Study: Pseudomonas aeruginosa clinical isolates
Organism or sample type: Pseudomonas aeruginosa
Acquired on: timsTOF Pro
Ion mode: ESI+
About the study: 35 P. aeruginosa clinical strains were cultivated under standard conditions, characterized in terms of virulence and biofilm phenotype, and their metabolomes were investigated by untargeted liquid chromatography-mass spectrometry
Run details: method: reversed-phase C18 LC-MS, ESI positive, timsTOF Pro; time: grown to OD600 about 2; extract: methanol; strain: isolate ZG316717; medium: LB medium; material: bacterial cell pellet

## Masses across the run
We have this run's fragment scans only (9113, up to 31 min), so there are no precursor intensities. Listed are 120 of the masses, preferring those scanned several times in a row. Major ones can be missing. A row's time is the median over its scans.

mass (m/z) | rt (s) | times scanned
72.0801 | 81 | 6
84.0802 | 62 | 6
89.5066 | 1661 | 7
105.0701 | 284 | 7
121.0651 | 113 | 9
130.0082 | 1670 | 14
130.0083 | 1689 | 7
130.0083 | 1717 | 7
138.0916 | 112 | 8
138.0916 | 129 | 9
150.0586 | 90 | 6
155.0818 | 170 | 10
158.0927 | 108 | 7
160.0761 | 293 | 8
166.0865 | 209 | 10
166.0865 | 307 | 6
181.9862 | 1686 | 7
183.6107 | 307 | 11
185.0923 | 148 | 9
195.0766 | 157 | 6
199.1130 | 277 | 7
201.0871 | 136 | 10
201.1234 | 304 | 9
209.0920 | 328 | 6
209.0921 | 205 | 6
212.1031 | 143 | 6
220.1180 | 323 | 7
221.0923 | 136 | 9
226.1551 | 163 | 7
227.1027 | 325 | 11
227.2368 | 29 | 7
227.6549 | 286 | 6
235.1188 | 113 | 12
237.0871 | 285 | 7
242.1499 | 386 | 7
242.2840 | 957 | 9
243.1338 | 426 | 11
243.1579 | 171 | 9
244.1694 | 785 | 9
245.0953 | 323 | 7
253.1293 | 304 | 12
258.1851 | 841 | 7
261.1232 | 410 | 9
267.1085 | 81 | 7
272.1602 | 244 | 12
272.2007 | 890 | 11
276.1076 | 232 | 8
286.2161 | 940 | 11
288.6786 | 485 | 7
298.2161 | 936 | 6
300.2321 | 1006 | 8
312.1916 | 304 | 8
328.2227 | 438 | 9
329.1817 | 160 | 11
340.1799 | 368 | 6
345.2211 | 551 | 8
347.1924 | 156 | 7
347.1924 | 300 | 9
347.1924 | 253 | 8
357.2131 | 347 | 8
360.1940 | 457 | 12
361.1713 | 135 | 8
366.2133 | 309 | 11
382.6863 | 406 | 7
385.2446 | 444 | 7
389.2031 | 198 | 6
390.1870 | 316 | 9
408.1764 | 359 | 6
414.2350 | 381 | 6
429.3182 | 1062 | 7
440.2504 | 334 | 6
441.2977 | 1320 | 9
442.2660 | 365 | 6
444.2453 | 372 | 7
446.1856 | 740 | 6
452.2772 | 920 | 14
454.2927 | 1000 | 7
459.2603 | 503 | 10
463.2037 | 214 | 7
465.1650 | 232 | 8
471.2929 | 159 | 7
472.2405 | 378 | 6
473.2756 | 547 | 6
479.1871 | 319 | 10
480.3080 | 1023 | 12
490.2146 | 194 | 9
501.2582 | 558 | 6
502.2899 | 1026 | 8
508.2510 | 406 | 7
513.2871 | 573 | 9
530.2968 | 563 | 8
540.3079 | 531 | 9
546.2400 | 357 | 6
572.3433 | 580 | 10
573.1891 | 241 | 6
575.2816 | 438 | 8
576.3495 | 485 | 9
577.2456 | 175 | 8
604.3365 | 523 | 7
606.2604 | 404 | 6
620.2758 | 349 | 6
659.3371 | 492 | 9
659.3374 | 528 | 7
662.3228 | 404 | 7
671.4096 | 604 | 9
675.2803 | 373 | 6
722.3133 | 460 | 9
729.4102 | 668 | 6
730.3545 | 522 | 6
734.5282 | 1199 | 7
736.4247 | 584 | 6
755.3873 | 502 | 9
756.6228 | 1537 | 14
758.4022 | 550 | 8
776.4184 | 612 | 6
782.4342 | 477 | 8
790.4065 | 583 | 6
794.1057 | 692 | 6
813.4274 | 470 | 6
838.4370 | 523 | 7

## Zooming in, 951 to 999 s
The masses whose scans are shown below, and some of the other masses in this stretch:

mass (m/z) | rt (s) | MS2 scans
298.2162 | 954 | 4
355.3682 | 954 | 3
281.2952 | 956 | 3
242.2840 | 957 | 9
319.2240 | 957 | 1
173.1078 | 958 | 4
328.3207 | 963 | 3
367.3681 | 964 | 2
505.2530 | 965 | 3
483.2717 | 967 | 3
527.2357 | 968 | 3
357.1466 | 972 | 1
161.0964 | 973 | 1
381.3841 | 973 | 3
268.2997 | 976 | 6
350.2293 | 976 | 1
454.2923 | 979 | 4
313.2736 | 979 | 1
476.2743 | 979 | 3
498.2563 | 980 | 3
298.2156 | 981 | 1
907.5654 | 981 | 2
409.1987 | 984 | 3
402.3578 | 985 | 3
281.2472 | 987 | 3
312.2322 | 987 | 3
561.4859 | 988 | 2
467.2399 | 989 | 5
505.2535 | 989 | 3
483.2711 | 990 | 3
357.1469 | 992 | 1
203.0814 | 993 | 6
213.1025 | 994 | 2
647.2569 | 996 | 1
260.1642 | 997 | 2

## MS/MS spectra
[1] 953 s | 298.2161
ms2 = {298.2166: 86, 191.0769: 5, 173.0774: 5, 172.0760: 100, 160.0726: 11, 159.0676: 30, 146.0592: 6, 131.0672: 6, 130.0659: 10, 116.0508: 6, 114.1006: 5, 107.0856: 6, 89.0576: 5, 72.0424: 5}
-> Ion C20H28NO+, likely [M+H]+ of C20H27NO; structure open. A better scan would help confirm this. Estimated probability 0.92.
Annotated peaks:
107.0856 C8H11+
130.0659 C9H8N+
146.0592 C9H8NO+
159.0676 C10H9NO+•
172.0760 C11H10NO+
298.2166 precursor
Chance of each structure for C20H27NO [M+H]+:
2-[(Z)-undec-4-enyl]-1H-quinolin-4-one, CCCCCCC=CCCCc1cc(=O)c2ccccc2[nH]1: 29%
2-undec-3-enyl-1H-quinolin-4-one, CCCCCCCC=CCCc1cc(=O)c2ccccc2[nH]1: 4%
3-ethyl-2-[(E)-non-2-enyl]-3H-quinolin-4-one, CCCCCCC=CCC1=Nc2ccccc2C(=O)C1CC: 3%
something else: 64%

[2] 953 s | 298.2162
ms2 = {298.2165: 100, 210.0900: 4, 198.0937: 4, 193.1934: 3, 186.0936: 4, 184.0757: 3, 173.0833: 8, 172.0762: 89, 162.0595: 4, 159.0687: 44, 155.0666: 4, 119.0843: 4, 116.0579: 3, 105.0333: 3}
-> Ion C20H28NO+, likely [M+H]+ of C20H27NO; structure open. A better scan would help confirm this. Estimated probability 0.91.
Annotated peaks:
159.0687 C10H9NO+•
172.0762 C11H10NO+
298.2165 precursor
Chance of each structure for C20H27NO [M+H]+:
2-[(Z)-undec-4-enyl]-1H-quinolin-4-one, CCCCCCC=CCCCc1cc(=O)c2ccccc2[nH]1: 31%
2-undec-3-enyl-1H-quinolin-4-one, CCCCCCCC=CCCc1cc(=O)c2ccccc2[nH]1: 6%
2-[(Z)-dec-3-enyl]-1-methylquinolin-4-one, CCCCCCC=CCCc1cc(=O)c2ccccc2n1C: 4%
something else: 59%

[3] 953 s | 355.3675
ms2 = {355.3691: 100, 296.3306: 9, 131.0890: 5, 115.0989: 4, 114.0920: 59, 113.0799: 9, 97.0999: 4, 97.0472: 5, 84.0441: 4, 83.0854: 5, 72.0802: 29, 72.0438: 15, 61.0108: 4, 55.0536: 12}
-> Ion C22H47N2O+, likely [M+H]+ of C22H46N2O; structure open. Estimated probability 0.78.
Annotated peaks:
55.0536 C4H7+
72.0438 C3H6NO+
72.0802 C4H10N+
83.0854 C6H11+
84.0441 C4H6NO+
114.0920 C6H12NO+
296.3306 C20H42N+
355.3691 precursor

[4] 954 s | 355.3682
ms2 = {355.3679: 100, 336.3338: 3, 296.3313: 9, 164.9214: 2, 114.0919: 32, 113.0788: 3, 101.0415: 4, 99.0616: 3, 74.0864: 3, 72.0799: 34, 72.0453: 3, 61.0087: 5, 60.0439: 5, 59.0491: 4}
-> Ion C22H47N2O+, likely [M+H]+ of C22H46N2O; structure open. Estimated probability 0.79.
Annotated peaks:
59.0491 C3H7O+
60.0439 C2H6NO+
72.0453 C3H6NO+
72.0799 C4H10N+
114.0919 C6H12NO+
296.3313 C20H42N+
355.3679 precursor

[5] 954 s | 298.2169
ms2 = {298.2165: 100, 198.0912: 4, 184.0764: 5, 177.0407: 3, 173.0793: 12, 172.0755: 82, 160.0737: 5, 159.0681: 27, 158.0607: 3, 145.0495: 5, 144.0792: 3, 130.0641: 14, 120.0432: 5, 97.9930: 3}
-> Ion C20H28NO+, likely [M+H]+ of C20H27NO; structure open. A better scan would help confirm this. Estimated probability 0.92.
Annotated peaks:
159.0681 C10H9NO+•
172.0755 C11H10NO+
184.0764 C12H10NO+
198.0912 C13H12NO+
298.2165 precursor
Chance of each structure for C20H27NO [M+H]+:
2-[(Z)-undec-4-enyl]-1H-quinolin-4-one, CCCCCCC=CCCCc1cc(=O)c2ccccc2[nH]1: 29%
2-undec-3-enyl-1H-quinolin-4-one, CCCCCCCC=CCCc1cc(=O)c2ccccc2[nH]1: 4%
3-ethyl-2-[(E)-non-2-enyl]-3H-quinolin-4-one, CCCCCCC=CCC1=Nc2ccccc2C(=O)C1CC: 3%
something else: 64%

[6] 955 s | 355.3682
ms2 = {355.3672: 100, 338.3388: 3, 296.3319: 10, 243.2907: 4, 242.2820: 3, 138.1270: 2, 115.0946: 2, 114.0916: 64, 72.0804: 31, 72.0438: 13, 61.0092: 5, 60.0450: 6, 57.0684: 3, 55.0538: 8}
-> [M+H]+ of C22H46N2O; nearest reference CCCCCCCCCCCCCCCCNCCCCNC(C)=O, or a close isomer. Chain, branch and double-bond positions are not determined.
Annotated peaks:
72.0438 C3H6NO+
72.0804 C4H10N+
114.0916 C6H12NO+
296.3319 C20H42N+
355.3672 precursor

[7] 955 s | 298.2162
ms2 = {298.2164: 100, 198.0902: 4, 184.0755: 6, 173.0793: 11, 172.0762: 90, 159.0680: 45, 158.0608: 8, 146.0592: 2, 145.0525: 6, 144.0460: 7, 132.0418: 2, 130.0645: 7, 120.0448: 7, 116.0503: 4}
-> [M+H]+ of C20H27NO; a weak lead is CCCCCCCCC=CCc1cc(=O)c2ccccc2[nH]1 or something close to it. Estimated probability 0.50. Class: Quinolines and derivatives.
Annotated peaks:
116.0503 C8H6N+
120.0448 C7H6NO+
130.0645 C9H8N+
158.0608 C10H8NO+
159.0680 C10H9NO+•
172.0762 C11H10NO+
184.0755 C12H10NO+
298.2164 precursor

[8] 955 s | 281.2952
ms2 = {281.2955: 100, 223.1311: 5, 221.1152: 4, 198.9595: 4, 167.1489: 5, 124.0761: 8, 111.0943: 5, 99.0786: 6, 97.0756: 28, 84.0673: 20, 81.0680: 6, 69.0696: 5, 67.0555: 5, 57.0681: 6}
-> Composition C18H37N2+; not identified further. A better scan would help confirm this.

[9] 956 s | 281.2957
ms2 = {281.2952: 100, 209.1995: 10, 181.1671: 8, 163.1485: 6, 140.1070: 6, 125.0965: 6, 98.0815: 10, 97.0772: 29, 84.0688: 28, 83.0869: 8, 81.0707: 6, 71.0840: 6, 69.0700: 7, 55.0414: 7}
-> Composition C18H37N2+; not identified further. A better scan would help confirm this.

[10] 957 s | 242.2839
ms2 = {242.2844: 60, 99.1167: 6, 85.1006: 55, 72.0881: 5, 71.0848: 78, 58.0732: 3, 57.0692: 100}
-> Composition C16H36N+; not identified further. Estimated probability 1.00. Class: Organonitrogen compounds.
Annotated peaks:
57.0692 C4H9+
71.0848 C5H11+
85.1006 C6H13+
99.1167 C7H15+
242.2844 precursor

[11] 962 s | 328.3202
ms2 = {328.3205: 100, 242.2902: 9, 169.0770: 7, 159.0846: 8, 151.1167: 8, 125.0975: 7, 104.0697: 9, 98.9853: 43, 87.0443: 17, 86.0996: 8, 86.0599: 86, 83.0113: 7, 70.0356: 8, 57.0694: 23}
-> Ion C20H42NO2+, likely [M+H]+ of C20H41NO2; structure open. Estimated probability 0.76.
Annotated peaks:
57.0694 C4H9+
86.0599 C4H8NO+
87.0443 C4H7O2+
104.0697 C4H10NO2+
328.3205 precursor

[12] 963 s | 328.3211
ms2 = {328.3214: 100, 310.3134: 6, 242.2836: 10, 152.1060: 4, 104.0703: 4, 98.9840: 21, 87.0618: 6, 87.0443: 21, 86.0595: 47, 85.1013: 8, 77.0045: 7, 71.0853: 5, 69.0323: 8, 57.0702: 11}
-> [M+H]+ of C20H41NO2; a weak lead is 4-(hexadecylamino)butanoic acid, CCCCCCCCCCCCCCCCNCCCC(=O)O or something close to it. Estimated probability 0.51.
Annotated peaks:
57.0702 C4H9+
71.0853 C5H11+
85.1013 C6H13+
86.0595 C4H8NO+
87.0443 C4H7O2+
104.0703 C4H10NO2+
242.2836 C16H36N+
328.3214 precursor
Chance of each structure for C20H41NO2 [M+H]+:
4-(hexadecylamino)butanoic acid, CCCCCCCCCCCCCCCCNCCCC(=O)O: 14%
something else: 86%

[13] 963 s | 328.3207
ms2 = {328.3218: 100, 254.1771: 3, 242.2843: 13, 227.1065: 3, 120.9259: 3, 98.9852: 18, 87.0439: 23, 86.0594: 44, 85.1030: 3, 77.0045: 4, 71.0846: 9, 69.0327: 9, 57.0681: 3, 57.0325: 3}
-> Ion C20H42NO2+, likely [M+H]+ of C20H41NO2; structure open. Estimated probability 0.88.
Annotated peaks:
69.0327 C4H5O+
71.0846 C5H11+
86.0594 C4H8NO+
87.0439 C4H7O2+
242.2843 C16H36N+
328.3218 precursor
Chance of each structure for C20H41NO2 [M+H]+:
4-(hexadecylamino)butanoic acid, CCCCCCCCCCCCCCCCNCCCC(=O)O: 14%
something else: 86%

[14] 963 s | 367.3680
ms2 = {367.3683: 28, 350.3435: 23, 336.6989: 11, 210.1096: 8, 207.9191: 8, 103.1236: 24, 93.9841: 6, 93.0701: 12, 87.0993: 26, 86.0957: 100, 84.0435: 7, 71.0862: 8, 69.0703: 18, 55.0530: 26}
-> Tentatively the lipid FA 18:1 amide of cadaverine (C23H46N2O, [M+H]+). Estimated probability 0.61.
Annotated peaks:
69.0703 C5H9+
71.0862 C5H11+
84.0435 C4H6NO+
86.0957 C5H12N+
93.0701 C7H9+
103.1236 C5H15N2+
350.3435 C23H44NO+
367.3683 precursor

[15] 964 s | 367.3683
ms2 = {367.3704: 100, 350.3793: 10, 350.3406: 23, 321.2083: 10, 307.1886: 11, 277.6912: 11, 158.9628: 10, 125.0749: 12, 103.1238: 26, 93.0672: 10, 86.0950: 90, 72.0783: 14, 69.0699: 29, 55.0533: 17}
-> Ion C23H47N2O+, likely [M+H]+ of C23H46N2O; structure open.

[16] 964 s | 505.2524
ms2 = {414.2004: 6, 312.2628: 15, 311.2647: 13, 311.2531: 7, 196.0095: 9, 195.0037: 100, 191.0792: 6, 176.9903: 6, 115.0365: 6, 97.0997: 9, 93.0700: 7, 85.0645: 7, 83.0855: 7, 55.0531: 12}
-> Probably LPG 16:1, C22H43O9P, as [M+Na]+. Estimated probability 0.77.
Annotated peaks:
83.0855 C6H11+
85.0645 C5H9O+
93.0700 C7H9+
115.0365 C3H8NaO3+
195.0037 C3H9NaO6P+

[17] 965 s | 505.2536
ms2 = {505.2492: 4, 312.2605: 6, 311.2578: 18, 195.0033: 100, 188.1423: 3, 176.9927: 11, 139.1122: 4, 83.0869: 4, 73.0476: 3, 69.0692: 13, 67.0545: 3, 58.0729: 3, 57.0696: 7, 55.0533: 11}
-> Tentatively the lipid LPG 16:1 (C22H43O9P, [M+Na]+). Estimated probability 0.54.
Annotated peaks:
55.0533 C4H7+
57.0696 C4H9+
69.0692 C5H9+
176.9927 C3H7NaO5P+
195.0033 C3H9NaO6P+
311.2578 C19H35O3+
505.2492 precursor

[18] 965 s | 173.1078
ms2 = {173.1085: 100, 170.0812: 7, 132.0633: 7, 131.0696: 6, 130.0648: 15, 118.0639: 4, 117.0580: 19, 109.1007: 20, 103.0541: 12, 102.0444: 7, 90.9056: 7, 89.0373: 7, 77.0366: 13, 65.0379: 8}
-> Ion formula probably C11H13N2+.

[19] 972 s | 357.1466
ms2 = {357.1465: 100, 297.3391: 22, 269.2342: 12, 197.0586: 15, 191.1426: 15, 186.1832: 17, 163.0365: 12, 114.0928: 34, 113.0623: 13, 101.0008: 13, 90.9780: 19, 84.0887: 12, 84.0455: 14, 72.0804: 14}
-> Small ions: 72.0804 C4H10N+.

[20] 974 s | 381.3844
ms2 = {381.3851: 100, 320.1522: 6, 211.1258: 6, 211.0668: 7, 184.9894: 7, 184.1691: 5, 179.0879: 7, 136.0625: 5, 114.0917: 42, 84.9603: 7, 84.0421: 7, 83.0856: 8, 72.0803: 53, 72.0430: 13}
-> Tentative formulas, best first: C24H49N2O+, score 0.46. Small ions: 114.0917 C6H12NO+, 83.0856 C6H11+, 72.0803 C4H10N+.

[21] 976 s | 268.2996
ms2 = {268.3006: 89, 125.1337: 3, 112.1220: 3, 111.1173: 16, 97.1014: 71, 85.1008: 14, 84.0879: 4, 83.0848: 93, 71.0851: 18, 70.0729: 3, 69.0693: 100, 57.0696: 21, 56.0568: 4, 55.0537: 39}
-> Composition C18H38N+; not identified further. Estimated probability 1.00.
Annotated peaks:
55.0537 C4H7+
57.0696 C4H9+
69.0693 C5H9+
71.0851 C5H11+
83.0848 C6H11+
85.1008 C6H13+
97.1014 C7H13+
111.1173 C8H15+
268.3006 precursor

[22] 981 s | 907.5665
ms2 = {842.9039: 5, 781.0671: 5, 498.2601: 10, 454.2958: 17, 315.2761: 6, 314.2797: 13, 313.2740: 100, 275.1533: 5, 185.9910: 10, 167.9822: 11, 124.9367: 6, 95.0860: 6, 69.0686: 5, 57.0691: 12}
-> Small ions: 95.0860 C7H11+, 57.0691 C4H9+.

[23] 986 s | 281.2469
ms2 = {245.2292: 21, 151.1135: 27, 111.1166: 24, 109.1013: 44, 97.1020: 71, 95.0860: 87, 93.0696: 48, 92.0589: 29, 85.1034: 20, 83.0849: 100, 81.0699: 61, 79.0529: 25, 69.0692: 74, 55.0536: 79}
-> Composition C18H33O2+; not identified further. Estimated probability 1.00. Class: Fatty Acyls.
Annotated peaks:
55.0536 C4H7+
69.0692 C5H9+
81.0699 C6H9+
83.0849 C6H11+
93.0696 C7H9+
95.0860 C7H11+
97.1020 C7H13+
109.1013 C8H13+
111.1166 C8H15+

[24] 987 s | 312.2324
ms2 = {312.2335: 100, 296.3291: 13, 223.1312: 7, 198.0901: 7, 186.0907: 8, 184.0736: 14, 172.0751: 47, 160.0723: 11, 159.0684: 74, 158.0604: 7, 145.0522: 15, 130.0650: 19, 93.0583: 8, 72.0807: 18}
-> Ion C21H30NO+, likely [M+H]+ of C21H29NO; structure open. Estimated probability 0.90. Class: Quinolines and derivatives.
Annotated peaks:
72.0807 C4H10N+
93.0583 C6H7N+•
130.0650 C9H8N+
145.0522 C9H7NO+•
158.0604 C10H8NO+
159.0684 C10H9NO+•
172.0751 C11H10NO+
186.0907 C12H12NO+
312.2335 precursor
Chance of each structure for C21H29NO [M+H]+:
2-(3'-(2'-hexylcyclopropyl)propyl)-4-hydroxyquinoline, CCCCCCC1CC1CCCc1cc(=O)c2ccccc2[nH]1: 20%
something else: 80%

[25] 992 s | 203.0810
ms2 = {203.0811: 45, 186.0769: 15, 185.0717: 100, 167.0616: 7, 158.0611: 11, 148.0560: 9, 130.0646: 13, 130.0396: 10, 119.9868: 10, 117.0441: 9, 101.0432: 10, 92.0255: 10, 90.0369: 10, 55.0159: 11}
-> Likely Vasicinone, O=c1c2ccccc2nc2n1CCC2O (C11H10N2O2, [M+H]+). Estimated probability 0.71.
Annotated peaks:
92.0255 C6H4O+•
117.0441 C7H5N2+
130.0646 C9H8N+
158.0611 C10H8NO+
185.0717 C11H9N2O+
203.0811 precursor
Chance of each structure for C11H10N2O2 [M+H]+:
Vasicinone, O=c1c2ccccc2nc2n1CCC2O: 71%
something else: 29%

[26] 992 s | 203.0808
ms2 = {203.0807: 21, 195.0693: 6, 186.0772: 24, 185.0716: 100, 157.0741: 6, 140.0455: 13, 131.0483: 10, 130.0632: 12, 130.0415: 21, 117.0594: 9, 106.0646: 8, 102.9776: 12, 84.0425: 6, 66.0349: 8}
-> [M+H]+ of C11H10N2O2; best candidate, uncertain: Vasicinone, O=c1c2ccccc2nc2n1CCC2O. A better scan would help confirm this. Estimated probability 0.66.
Annotated peaks:
106.0646 C7H8N+
130.0415 C9H6O+•
131.0483 C9H7O+
185.0716 C11H9N2O+
203.0807 precursor
Chance of each structure for C11H10N2O2 [M+H]+:
Vasicinone, O=c1c2ccccc2nc2n1CCC2O: 66%
something else: 34%

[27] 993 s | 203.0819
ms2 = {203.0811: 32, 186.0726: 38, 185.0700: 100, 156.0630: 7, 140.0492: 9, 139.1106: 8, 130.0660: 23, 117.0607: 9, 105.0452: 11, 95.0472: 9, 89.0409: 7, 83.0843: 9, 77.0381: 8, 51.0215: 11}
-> Likely Vasicinone, O=c1c2ccccc2nc2n1CCC2O (C11H10N2O2, [M+H]+). Estimated probability 0.83. Class: Diazanaphthalenes. A better scan would help confirm this.
Annotated peaks:
77.0381 C6H5+ phenyl
105.0452 C6H5N2+
130.0660 C9H8N+
140.0492 C10H6N+
185.0700 C11H9N2O+
203.0811 precursor
Chance of each structure for C11H10N2O2 [M+H]+:
Vasicinone, O=c1c2ccccc2nc2n1CCC2O: 83%
something else: 17%

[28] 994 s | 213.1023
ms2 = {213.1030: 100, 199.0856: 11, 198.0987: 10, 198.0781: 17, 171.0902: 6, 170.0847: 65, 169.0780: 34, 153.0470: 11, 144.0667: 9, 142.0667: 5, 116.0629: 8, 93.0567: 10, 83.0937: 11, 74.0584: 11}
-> Ion C13H13N2O+, likely [M+H]+ of C13H12N2O; structure open. A better scan would help confirm this. Estimated probability 0.85.
Annotated peaks:
93.0567 C6H7N+•
116.0629 C9H8+•
170.0847 C11H10N2+•
198.0781 C12H10N2O+•
199.0856 C12H11N2O+
213.1030 precursor
Chance of each structure for C13H12N2O [M+H]+:
Harmine, COc1ccc2c(c1)[nH]c1c(C)nccc12: 35%
6-Methoxyharman, COc1ccc2[nH]c3c(C)nccc3c2c1: 9%
something else: 56%

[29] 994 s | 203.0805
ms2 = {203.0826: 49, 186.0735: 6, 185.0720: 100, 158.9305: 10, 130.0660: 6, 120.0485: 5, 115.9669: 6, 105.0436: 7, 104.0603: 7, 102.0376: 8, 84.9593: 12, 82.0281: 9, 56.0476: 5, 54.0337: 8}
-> Likely Vasicinone, O=c1c2ccccc2nc2n1CCC2O (C11H10N2O2, [M+H]+). Estimated probability 0.81. Class: Diazanaphthalenes. A better scan would help confirm this.
Annotated peaks:
54.0337 C3H4N+
82.0281 C4H4NO+
130.0660 C9H8N+
185.0720 C11H9N2O+
203.0826 precursor
Chance of each structure for C11H10N2O2 [M+H]+:
Vasicinone, O=c1c2ccccc2nc2n1CCC2O: 81%
something else: 19%

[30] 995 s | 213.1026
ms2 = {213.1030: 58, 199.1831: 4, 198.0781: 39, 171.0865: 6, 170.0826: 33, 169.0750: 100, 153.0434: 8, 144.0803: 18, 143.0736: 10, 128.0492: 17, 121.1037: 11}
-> Composition C13H13N2O+; not identified further. A better scan would help confirm this.

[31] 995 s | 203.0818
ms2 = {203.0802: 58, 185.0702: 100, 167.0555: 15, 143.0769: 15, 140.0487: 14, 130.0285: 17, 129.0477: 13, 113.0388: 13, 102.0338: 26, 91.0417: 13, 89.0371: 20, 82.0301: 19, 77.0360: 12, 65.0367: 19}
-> [M+H]+ of C11H10N2O2; a weak lead is Vasicinone, O=c1c2ccccc2nc2n1CCC2O or something close to it. Estimated probability 0.60.
Annotated peaks:
91.0417 C6H5N+•
102.0338 C7H4N+
113.0388 C9H5+
140.0487 C10H6N+
185.0702 C11H9N2O+
203.0802 precursor
Chance of each structure for C11H10N2O2 [M+H]+:
Vasicinone, O=c1c2ccccc2nc2n1CCC2O: 47%
something else: 53%

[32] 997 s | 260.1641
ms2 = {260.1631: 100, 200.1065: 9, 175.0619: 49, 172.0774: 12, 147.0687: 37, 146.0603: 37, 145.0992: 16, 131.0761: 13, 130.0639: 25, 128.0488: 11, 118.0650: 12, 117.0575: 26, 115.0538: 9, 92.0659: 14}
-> [M+H]+ of C16H21NO2; best candidate, uncertain: 2-heptyl-3-hydroxy-4(1H)-Quinolone, CCCCCCCc1nc2ccccc2c(O)c1O. Estimated probability 0.68.
Annotated peaks:
115.0538 C9H7+
117.0575 C8H7N+•
118.0650 C8H8N+
128.0488 C9H6N+
146.0603 C9H8NO+
147.0687 C9H9NO+•
175.0619 C10H9NO2+•
200.1065 C13H14NO+
260.1631 precursor
Chance of each structure for C16H21NO2 [M+H]+:
2-heptyl-3-hydroxy-4(1H)-Quinolone, CCCCCCCc1nc2ccccc2c(O)c1O: 68%
something else: 32%

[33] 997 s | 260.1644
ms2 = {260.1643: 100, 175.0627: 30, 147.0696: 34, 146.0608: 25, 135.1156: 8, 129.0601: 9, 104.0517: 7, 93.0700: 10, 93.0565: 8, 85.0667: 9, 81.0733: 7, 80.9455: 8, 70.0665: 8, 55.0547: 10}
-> Composition C16H22NO2+; not identified further.

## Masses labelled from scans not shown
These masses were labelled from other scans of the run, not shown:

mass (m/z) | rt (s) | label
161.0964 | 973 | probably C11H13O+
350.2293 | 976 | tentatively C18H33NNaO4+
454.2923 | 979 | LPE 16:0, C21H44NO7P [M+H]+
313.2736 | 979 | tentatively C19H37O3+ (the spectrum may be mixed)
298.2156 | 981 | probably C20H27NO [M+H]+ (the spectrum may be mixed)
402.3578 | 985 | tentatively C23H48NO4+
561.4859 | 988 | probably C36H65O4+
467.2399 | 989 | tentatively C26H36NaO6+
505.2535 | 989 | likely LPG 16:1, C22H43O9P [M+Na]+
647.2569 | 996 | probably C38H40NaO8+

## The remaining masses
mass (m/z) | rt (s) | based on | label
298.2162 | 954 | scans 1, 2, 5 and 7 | tentatively CCCCCCCCC=CCc1cc(=O)c2ccccc2[nH]1 or an isomer, C20H27NO [M+H]+
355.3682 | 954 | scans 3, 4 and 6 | tentatively CCCCCCCCCCCCCCCCNCCCCNC(C)=O or an isomer, C22H46N2O [M+H]+, usually a lab contaminant
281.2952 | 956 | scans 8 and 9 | probably C18H37N2+
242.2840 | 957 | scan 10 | C16H36N+
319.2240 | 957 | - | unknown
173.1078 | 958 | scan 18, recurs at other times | tentatively C11H13N2+ (perhaps background, or a peak's tail)
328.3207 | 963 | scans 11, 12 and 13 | tentatively 4-(hexadecylamino)butanoic acid or an isomer, C20H41NO2 [M+H]+
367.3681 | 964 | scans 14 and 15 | tentatively FA 18:1 amide of cadaverine, C23H46N2O [M+H]+
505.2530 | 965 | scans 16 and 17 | likely LPG 16:1, C22H43O9P [M+Na]+
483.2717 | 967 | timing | probably [M+H]+ of the molecule that gives 505.2530 (likely LPG 16:1)
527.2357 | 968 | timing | probably [M+2Na-H]+ of the molecule that gives 505.2530 (likely LPG 16:1)
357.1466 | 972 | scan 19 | unknown
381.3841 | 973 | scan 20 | unknown
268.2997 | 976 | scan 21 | C18H38N+
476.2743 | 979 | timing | probably [M+Na]+ of the molecule that gives 454.2923 (LPE 16:0)
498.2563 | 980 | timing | probably [M+2Na-H]+ of the molecule that gives 454.2923 (LPE 16:0)
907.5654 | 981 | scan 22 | unknown
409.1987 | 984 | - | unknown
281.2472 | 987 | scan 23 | C18H33O2+
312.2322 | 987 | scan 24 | probably C21H29NO [M+H]+
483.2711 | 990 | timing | probably [M+H]+ of the molecule that gives 505.2535 (likely LPG 16:1)
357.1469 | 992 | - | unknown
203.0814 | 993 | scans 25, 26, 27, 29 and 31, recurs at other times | likely Vasicinone, C11H10N2O2 [M+H]+ (perhaps background, or a peak's tail)
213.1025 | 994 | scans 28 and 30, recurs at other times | probably C13H12N2O [M+H]+ (perhaps background, or a peak's tail)
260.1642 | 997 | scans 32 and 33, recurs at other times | tentatively 2-heptyl-3-hydroxy-4(1H)-Quinolone, C16H21NO2 [M+H]+ (perhaps background, or a peak's tail)

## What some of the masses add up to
- At 965 s, 3 masses probably come from one molecule, likely LPG 16:1 (C22H43O9P): 505.2530 [M+Na]+, 483.2717 [M+H]+ and 527.2357 [M+2Na-H]+.
- At 979 s, 3 masses probably come from one molecule, LPE 16:0 (C21H44NO7P): 454.2923 [M+H]+, 476.2743 [M+Na]+ and 498.2563 [M+2Na-H]+.
- At 989 s, 2 masses probably come from one molecule, likely LPG 16:1 (C22H43O9P): 505.2535 [M+Na]+ and 483.2711 [M+H]+.